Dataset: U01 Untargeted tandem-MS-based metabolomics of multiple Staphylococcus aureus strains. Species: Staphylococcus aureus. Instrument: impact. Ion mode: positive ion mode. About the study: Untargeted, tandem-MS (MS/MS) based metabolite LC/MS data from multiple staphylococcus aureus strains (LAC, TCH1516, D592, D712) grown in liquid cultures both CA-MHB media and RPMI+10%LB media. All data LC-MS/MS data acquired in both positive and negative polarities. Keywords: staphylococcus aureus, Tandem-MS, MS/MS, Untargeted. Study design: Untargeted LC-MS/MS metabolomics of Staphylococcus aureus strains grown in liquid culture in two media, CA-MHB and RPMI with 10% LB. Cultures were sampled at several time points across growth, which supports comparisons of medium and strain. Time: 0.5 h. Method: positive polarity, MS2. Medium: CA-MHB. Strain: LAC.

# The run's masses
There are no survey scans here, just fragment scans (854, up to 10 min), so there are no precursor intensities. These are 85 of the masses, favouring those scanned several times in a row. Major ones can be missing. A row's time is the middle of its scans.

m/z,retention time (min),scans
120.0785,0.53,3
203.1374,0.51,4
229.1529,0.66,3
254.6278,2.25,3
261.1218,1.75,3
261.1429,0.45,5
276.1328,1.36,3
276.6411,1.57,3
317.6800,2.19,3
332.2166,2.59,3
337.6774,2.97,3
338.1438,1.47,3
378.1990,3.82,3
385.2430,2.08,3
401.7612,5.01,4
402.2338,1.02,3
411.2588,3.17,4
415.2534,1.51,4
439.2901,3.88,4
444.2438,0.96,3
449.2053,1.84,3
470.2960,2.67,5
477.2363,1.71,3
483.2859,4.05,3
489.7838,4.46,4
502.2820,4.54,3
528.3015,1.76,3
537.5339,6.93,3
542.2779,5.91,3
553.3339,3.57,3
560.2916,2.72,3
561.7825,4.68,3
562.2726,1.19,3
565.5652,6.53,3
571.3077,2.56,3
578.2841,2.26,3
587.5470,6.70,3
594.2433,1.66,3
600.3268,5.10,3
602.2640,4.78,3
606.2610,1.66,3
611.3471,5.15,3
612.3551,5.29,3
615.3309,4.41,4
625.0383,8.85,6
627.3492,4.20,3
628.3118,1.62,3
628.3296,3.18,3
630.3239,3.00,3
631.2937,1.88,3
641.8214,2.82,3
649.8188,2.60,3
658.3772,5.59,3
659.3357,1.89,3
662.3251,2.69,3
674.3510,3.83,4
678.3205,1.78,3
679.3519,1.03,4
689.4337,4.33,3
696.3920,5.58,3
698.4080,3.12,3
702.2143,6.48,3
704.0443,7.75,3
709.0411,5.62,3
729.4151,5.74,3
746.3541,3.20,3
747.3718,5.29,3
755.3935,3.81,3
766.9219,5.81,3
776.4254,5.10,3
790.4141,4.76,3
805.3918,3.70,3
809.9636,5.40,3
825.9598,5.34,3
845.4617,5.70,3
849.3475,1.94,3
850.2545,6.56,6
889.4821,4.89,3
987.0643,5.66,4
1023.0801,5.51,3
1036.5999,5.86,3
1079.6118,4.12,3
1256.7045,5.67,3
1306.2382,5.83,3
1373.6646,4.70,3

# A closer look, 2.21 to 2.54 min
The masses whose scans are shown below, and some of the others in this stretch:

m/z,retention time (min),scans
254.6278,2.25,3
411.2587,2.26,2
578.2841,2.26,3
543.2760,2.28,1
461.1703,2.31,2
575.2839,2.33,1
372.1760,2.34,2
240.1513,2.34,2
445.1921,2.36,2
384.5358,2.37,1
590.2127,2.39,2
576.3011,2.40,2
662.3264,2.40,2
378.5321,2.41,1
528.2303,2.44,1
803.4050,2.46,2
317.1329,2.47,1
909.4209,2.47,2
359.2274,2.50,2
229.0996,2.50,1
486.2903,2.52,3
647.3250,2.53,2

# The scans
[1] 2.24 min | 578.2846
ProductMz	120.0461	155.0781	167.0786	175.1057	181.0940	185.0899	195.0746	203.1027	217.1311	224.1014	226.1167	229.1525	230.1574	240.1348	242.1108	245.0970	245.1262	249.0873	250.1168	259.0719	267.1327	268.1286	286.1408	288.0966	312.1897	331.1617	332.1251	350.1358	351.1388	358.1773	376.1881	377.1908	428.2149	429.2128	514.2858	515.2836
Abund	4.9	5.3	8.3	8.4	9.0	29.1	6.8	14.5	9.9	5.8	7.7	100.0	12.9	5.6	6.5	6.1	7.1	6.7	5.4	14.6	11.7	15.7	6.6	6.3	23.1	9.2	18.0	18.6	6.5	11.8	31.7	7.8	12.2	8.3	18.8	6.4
Ion C24H44N5O9S+, likely [M+H]+ of C24H43N5O9S; structure open.
Peak formulas, by exact mass: 376.1881 = C16H30N3O5S+ | 350.1358 = C13H24N3O6S+ | 332.1251 = C13H22N3O5S+ | 312.1897 = C15H26N3O4+ | 268.1286 = C12H18N3O4+ | 267.1327 = C13H19N2O4+ | 250.1168 = C12H16N3O3+ | 245.1262 = C14H17N2O2+ | 229.1525 = C11H21N2O3+ | 226.1167 = C10H16N3O3+ | 224.1014 = C10H14N3O3+ | 203.1027 = C8H15N2O4+ | 195.0746 = C9H11N2O3+

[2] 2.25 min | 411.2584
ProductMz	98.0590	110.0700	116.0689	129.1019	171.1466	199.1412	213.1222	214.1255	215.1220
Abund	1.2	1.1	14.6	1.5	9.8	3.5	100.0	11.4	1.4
[M+H]+ of C20H34N4O5; probably CC(C)C(N)C(=O)NC(C(=O)N1CCCC1C(=O)N1CCCC1C(=O)O)C(C)C or a near isomer. Class: Polypeptides.
Peak formulas, by exact mass: 213.1222 = C10H17N2O3+

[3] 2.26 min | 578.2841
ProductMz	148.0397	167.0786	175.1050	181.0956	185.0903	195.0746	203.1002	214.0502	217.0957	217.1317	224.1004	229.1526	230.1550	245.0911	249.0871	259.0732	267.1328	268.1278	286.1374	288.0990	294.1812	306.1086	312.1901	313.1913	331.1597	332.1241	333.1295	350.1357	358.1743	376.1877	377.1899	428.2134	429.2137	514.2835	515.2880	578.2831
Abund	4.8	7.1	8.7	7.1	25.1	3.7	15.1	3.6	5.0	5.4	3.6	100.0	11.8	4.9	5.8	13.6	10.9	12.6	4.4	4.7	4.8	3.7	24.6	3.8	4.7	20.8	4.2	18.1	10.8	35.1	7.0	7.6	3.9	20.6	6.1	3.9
Ion C24H44N5O9S+, likely [M+H]+ of C24H43N5O9S; structure open.
Peak formulas, by exact mass: 578.2831 = precursor | 376.1877 = C16H30N3O5S+ | 358.1743 = C11H28N5O6S+ | 350.1357 = C13H24N3O6S+ | 331.1597 = C13H23N4O6+ | 312.1901 = C15H26N3O4+ | 268.1278 = C12H18N3O4+ | 267.1328 = C13H19N2O4+ | 229.1526 = C11H21N2O3+ | 217.1317 = C13H17N2O+ | 217.0957 = C12H13N2O2+ | 185.0903 = C8H13N2O3+ | 181.0956 = C9H13N2O2+ | 148.0397 = C8H6NO2+

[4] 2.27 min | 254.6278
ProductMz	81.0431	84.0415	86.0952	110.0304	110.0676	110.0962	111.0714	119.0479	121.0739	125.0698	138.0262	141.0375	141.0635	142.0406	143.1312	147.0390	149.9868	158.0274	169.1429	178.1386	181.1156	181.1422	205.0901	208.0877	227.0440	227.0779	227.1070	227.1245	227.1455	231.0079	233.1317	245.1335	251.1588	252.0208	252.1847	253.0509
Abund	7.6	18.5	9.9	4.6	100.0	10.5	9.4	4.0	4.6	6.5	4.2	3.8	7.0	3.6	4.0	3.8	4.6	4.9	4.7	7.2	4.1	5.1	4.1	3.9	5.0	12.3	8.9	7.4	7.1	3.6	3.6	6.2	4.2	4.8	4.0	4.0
No annotation.

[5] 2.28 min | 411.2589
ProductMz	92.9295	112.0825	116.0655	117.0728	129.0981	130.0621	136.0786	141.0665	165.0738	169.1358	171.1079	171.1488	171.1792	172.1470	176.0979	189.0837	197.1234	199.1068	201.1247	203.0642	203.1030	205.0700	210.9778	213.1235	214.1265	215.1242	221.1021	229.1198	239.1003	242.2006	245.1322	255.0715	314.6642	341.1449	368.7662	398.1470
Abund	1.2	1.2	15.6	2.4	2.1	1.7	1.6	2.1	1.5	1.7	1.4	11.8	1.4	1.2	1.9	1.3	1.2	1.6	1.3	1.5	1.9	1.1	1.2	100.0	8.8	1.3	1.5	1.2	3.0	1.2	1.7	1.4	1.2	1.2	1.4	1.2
[M+H]+ of C20H34N4O5; probably CC(C)C(N)C(=O)NC(C(=O)N1CCCC1C(=O)N1CCCC1C(=O)O)C(C)C or a near isomer.
Peak formulas, by exact mass: 213.1235 = C10H17N2O3+ | 171.1488 = C9H19N2O+

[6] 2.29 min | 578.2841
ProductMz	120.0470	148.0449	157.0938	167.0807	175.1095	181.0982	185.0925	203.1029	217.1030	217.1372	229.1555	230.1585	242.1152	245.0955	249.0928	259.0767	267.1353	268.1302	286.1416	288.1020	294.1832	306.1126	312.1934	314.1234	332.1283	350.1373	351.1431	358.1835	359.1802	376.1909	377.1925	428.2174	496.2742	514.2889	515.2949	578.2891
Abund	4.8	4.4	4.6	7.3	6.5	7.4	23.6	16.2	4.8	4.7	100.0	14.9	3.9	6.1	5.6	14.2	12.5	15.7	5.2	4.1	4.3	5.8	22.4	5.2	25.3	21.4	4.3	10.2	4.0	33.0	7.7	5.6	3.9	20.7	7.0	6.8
Ion C24H44N5O9S+, likely [M+H]+ of C24H43N5O9S; structure open.
Peak formulas, by exact mass: 578.2891 = precursor | 350.1373 = C13H24N3O6S+ | 332.1283 = C13H22N3O5S+ | 249.0928 = C14H17O2S+ | 217.1372 = C10H21N2OS+ | 217.1030 = C14H17S+ | 203.1029 = C8H15N2O4+ | 185.0925 = C8H13N2O3+ | 167.0807 = C8H11N2O2+ | 120.0470 = C4H10NOS+

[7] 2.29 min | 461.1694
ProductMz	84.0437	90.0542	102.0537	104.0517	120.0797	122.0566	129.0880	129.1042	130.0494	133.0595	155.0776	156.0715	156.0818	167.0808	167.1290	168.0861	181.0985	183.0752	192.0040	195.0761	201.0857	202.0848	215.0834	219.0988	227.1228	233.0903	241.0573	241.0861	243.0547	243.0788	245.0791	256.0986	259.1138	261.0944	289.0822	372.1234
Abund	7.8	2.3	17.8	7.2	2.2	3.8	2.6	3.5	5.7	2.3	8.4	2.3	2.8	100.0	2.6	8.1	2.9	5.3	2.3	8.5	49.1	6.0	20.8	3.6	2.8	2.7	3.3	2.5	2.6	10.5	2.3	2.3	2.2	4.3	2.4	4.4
Best ion formula, uncertain: C18H29N4O8S+.
Peak formulas, by exact mass: 202.0848 = C12H12NO2+ | 201.0857 = C8H13N2O4+ | 195.0761 = C9H11N2O3+ | 183.0752 = C8H11N2O3+ | 167.0808 = C8H11N2O2+ | 130.0494 = C5H8NO3+ | 104.0517 = C4H10NS+ | 102.0537 = C4H8NO2+ | 84.0437 = C4H6NO+

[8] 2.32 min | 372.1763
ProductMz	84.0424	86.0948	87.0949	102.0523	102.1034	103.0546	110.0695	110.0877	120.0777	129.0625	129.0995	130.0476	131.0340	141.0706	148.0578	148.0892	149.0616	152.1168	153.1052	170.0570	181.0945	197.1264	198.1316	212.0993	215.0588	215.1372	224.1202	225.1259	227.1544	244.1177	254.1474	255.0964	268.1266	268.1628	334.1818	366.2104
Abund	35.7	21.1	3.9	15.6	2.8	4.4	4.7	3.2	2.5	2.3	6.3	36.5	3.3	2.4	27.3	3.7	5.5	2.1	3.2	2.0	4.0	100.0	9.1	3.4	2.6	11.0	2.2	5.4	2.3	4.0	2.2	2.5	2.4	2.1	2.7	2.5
Best ion formula, uncertain: C16H26N3O7+. A better scan would help confirm this.
Peak formulas, by exact mass: 244.1177 = C11H18NO5+ | 215.1372 = C10H19N2O3+ | 197.1264 = C10H17N2O2+ | 110.0695 = C5H8N3+ | 86.0948 = C5H12N+

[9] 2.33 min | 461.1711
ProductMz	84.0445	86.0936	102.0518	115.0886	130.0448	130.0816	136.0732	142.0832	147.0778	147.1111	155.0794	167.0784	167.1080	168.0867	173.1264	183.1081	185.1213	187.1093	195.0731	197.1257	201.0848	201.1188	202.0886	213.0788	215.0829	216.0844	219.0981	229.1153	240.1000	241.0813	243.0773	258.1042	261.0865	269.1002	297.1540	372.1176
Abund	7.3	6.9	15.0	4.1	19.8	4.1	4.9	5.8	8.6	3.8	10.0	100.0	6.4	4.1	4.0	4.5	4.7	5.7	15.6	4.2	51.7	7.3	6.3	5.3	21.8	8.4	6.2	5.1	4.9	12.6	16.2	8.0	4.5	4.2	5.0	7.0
Best ion formula, uncertain: C18H29N4O8S+.
Peak formulas, by exact mass: 372.1176 = C15H22N3O6S+ | 241.0813 = C10H13N2O5+ | 229.1153 = C10H17N2O4+ | 219.0981 = C8H15N2O5+ | 201.0848 = C8H13N2O4+ | 183.1081 = C4H15N4O4+ | 173.1264 = C8H17N2O2+ | 168.0867 = C5H14NO5+ | 155.0794 = C7H11N2O2+ | 84.0445 = C4H6NO+

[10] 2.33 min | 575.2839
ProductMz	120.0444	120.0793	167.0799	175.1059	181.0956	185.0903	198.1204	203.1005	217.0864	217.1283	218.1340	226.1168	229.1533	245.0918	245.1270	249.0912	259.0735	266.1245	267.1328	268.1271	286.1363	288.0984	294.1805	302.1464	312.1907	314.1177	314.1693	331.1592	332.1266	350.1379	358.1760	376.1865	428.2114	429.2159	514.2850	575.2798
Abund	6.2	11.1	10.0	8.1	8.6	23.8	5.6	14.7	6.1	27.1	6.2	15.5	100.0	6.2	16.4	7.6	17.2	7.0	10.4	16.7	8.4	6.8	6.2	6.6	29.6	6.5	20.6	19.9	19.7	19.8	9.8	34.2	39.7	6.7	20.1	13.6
Tentatively NC(=O)CCC(NC(=O)C1CCCN1C(=O)C1CCCN1C(=O)C(N)Cc1ccccc1)C(=O)NC(CO)C(=O)O or a related isomer (C27H38N6O8, [M+H]+).
Peak formulas, by exact mass: 575.2798 = precursor | 428.2114 = C18H30N5O7+ | 350.1379 = C21H20NO4+ | 331.1592 = C13H23N4O6+ | 314.1693 = C14H24N3O5+ | 314.1177 = C21H16NO2+ | 312.1907 = C15H26N3O4+ | 294.1805 = C15H24N3O3+ | 268.1271 = C12H18N3O4+ | 266.1245 = C11H16N5O3+ | 245.1270 = C14H17N2O2+ | 245.0918 = C13H13N2O3+ | 229.1533 = C11H21N2O3+ | 226.1168 = C10H16N3O3+ | 217.1283 = C8H17N4O3+ | 185.0903 = C8H13N2O3+ | 181.0956 = C9H13N2O2+ | 175.1059 = C7H15N2O3+ | 167.0799 = C8H11N2O2+ | 120.0793 = C8H10N+ | 120.0444 = C7H6NO+

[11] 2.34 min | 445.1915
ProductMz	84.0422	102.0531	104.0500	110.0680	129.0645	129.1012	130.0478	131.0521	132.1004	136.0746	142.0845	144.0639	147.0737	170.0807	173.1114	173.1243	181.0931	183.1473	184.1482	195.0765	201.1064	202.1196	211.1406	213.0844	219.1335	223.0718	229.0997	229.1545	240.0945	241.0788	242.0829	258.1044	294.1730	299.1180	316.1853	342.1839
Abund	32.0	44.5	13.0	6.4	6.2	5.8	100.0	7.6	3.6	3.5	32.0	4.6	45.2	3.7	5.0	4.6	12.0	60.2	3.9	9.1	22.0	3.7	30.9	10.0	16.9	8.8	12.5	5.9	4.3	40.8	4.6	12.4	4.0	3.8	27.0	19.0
Low-mass fragments fit 104.0500 C7H6N+, 102.0531 C4H8NO2+.

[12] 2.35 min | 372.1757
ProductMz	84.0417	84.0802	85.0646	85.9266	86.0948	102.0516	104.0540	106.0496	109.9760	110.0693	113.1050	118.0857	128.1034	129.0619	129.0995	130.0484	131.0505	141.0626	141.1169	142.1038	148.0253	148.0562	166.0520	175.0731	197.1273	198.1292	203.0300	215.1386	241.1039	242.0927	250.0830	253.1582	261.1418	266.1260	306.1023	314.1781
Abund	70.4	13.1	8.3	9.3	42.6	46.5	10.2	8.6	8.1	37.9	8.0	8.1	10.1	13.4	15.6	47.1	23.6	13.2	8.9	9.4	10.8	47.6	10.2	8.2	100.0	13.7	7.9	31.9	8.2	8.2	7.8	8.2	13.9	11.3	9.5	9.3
Best ion formula, uncertain: C16H26N3O7+. A better scan would help confirm this.

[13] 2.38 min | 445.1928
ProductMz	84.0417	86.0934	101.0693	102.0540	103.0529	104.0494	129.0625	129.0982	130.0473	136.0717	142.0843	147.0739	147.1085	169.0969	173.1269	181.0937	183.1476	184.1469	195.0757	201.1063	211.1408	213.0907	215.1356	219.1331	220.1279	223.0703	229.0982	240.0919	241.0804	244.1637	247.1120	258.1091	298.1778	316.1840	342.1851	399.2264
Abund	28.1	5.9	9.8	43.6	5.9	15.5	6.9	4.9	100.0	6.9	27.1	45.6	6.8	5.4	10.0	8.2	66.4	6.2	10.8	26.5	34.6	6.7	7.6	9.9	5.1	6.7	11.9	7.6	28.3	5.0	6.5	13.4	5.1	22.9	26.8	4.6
Low-mass fragments fit 104.0494 C7H6N+, 102.0540 C4H8NO2+, 101.0693 C4H9N2O+.

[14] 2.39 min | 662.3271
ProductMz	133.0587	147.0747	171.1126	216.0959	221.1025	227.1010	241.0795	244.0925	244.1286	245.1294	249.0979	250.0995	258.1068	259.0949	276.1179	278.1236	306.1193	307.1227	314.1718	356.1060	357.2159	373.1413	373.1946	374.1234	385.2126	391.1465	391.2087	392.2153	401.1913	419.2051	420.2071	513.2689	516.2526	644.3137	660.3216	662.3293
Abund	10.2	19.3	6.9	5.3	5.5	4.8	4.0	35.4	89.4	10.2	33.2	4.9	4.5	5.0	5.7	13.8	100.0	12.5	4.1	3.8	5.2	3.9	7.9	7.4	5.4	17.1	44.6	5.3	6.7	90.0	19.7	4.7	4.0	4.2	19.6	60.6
Low-mass fragments fit 147.0747 C5H11N2O3+. Ranked ion formulas (unconfirmed): C33H48N3O11+, score 0.14.

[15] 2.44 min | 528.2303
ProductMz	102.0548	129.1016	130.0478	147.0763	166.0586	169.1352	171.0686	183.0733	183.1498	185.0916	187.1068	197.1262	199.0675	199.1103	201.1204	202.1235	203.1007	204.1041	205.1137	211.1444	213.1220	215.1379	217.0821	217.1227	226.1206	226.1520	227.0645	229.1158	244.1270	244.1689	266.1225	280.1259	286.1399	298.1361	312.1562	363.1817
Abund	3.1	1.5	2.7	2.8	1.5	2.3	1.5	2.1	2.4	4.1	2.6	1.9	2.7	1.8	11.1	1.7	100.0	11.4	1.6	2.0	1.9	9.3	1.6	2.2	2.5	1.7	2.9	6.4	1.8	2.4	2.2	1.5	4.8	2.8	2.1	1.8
Best ion formula, uncertain: C22H34N5O10+.
Peak formulas, by exact mass: 215.1379 = C10H19N2O3+ | 203.1007 = C8H15N2O4+ | 185.0916 = C8H13N2O3+

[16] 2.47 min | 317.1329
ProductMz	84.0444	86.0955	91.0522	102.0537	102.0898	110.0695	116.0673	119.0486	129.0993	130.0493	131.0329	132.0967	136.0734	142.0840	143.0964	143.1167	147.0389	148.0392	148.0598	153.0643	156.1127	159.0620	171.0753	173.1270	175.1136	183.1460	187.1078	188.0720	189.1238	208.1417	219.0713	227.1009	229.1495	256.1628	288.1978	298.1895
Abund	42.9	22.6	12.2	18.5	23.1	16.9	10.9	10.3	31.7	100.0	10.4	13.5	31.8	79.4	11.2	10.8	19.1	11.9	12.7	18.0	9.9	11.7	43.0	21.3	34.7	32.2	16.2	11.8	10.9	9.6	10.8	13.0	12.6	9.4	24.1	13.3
Ion C13H21N2O7+, likely [M+H]+ of C13H20N2O7; structure open. A better scan would help confirm this.
Peak formulas, by exact mass: 227.1009 = C10H15N2O4+ | 189.1238 = C8H17N2O3+ | 187.1078 = C8H15N2O3+ | 173.1270 = C8H17N2O2+ | 171.0753 = C7H11N2O3+ | 153.0643 = C7H9N2O2+ | 148.0598 = C5H10NO4+ | 148.0392 = C8H6NO2+ | 147.0389 = C4H7N2O4+ | 143.1167 = C7H15N2O+ | 131.0329 = C5H7O4+ | 130.0493 = C5H8NO3+ | 119.0486 = C8H7O+ | 102.0898 = C5H12NO+ | 102.0537 = C4H8NO2+ | 86.0955 = C5H12N+ | 84.0444 = C4H6NO+

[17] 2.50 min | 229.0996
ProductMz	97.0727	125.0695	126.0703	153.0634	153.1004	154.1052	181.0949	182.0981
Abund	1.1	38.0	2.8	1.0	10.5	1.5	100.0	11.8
Tentatively cyclo(methionylpropyl), CSCCC1NC(=O)C2CCCN2C1=O or a related isomer (C10H16N2O2S, [M+H]+).
Peak formulas, by exact mass: 181.0949 = C9H13N2O2+ | 153.1004 = C8H13N2O+ | 125.0695 = C6H9N2O+

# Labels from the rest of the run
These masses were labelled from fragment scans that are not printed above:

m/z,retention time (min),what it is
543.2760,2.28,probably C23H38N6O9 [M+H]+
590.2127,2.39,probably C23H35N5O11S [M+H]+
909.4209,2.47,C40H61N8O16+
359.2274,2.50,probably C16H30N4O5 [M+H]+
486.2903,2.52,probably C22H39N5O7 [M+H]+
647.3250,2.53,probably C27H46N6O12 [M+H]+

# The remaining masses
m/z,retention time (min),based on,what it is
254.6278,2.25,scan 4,unknown
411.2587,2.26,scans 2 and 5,"likely CC(C)C(N)C(=O)NC(C(=O)N1CCCC1C(=O)N1CCCC1C(=O)O)C(C)C or an isomer, C20H34N4O5 [M+H]+"
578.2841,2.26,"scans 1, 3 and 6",probably C24H43N5O9S [M+H]+
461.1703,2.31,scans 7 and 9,tentatively C18H29N4O8S+
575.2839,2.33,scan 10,"tentatively NC(=O)CCC(NC(=O)C1CCCN1C(=O)C1CCCN1C(=O)C(N)Cc1ccccc1)C(=O)NC(CO)C(=O)O or an isomer, C27H38N6O8 [M+H]+"
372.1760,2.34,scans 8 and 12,tentatively C16H26N3O7+
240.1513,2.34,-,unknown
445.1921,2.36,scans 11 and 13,unknown
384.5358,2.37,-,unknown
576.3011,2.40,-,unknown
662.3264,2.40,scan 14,unknown
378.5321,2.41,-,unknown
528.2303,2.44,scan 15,tentatively C22H34N5O10+
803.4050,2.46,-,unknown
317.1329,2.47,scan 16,probably C13H20N2O7 [M+H]+
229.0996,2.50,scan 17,"tentatively cyclo(methionylpropyl) or an isomer, C10H16N2O2S [M+H]+"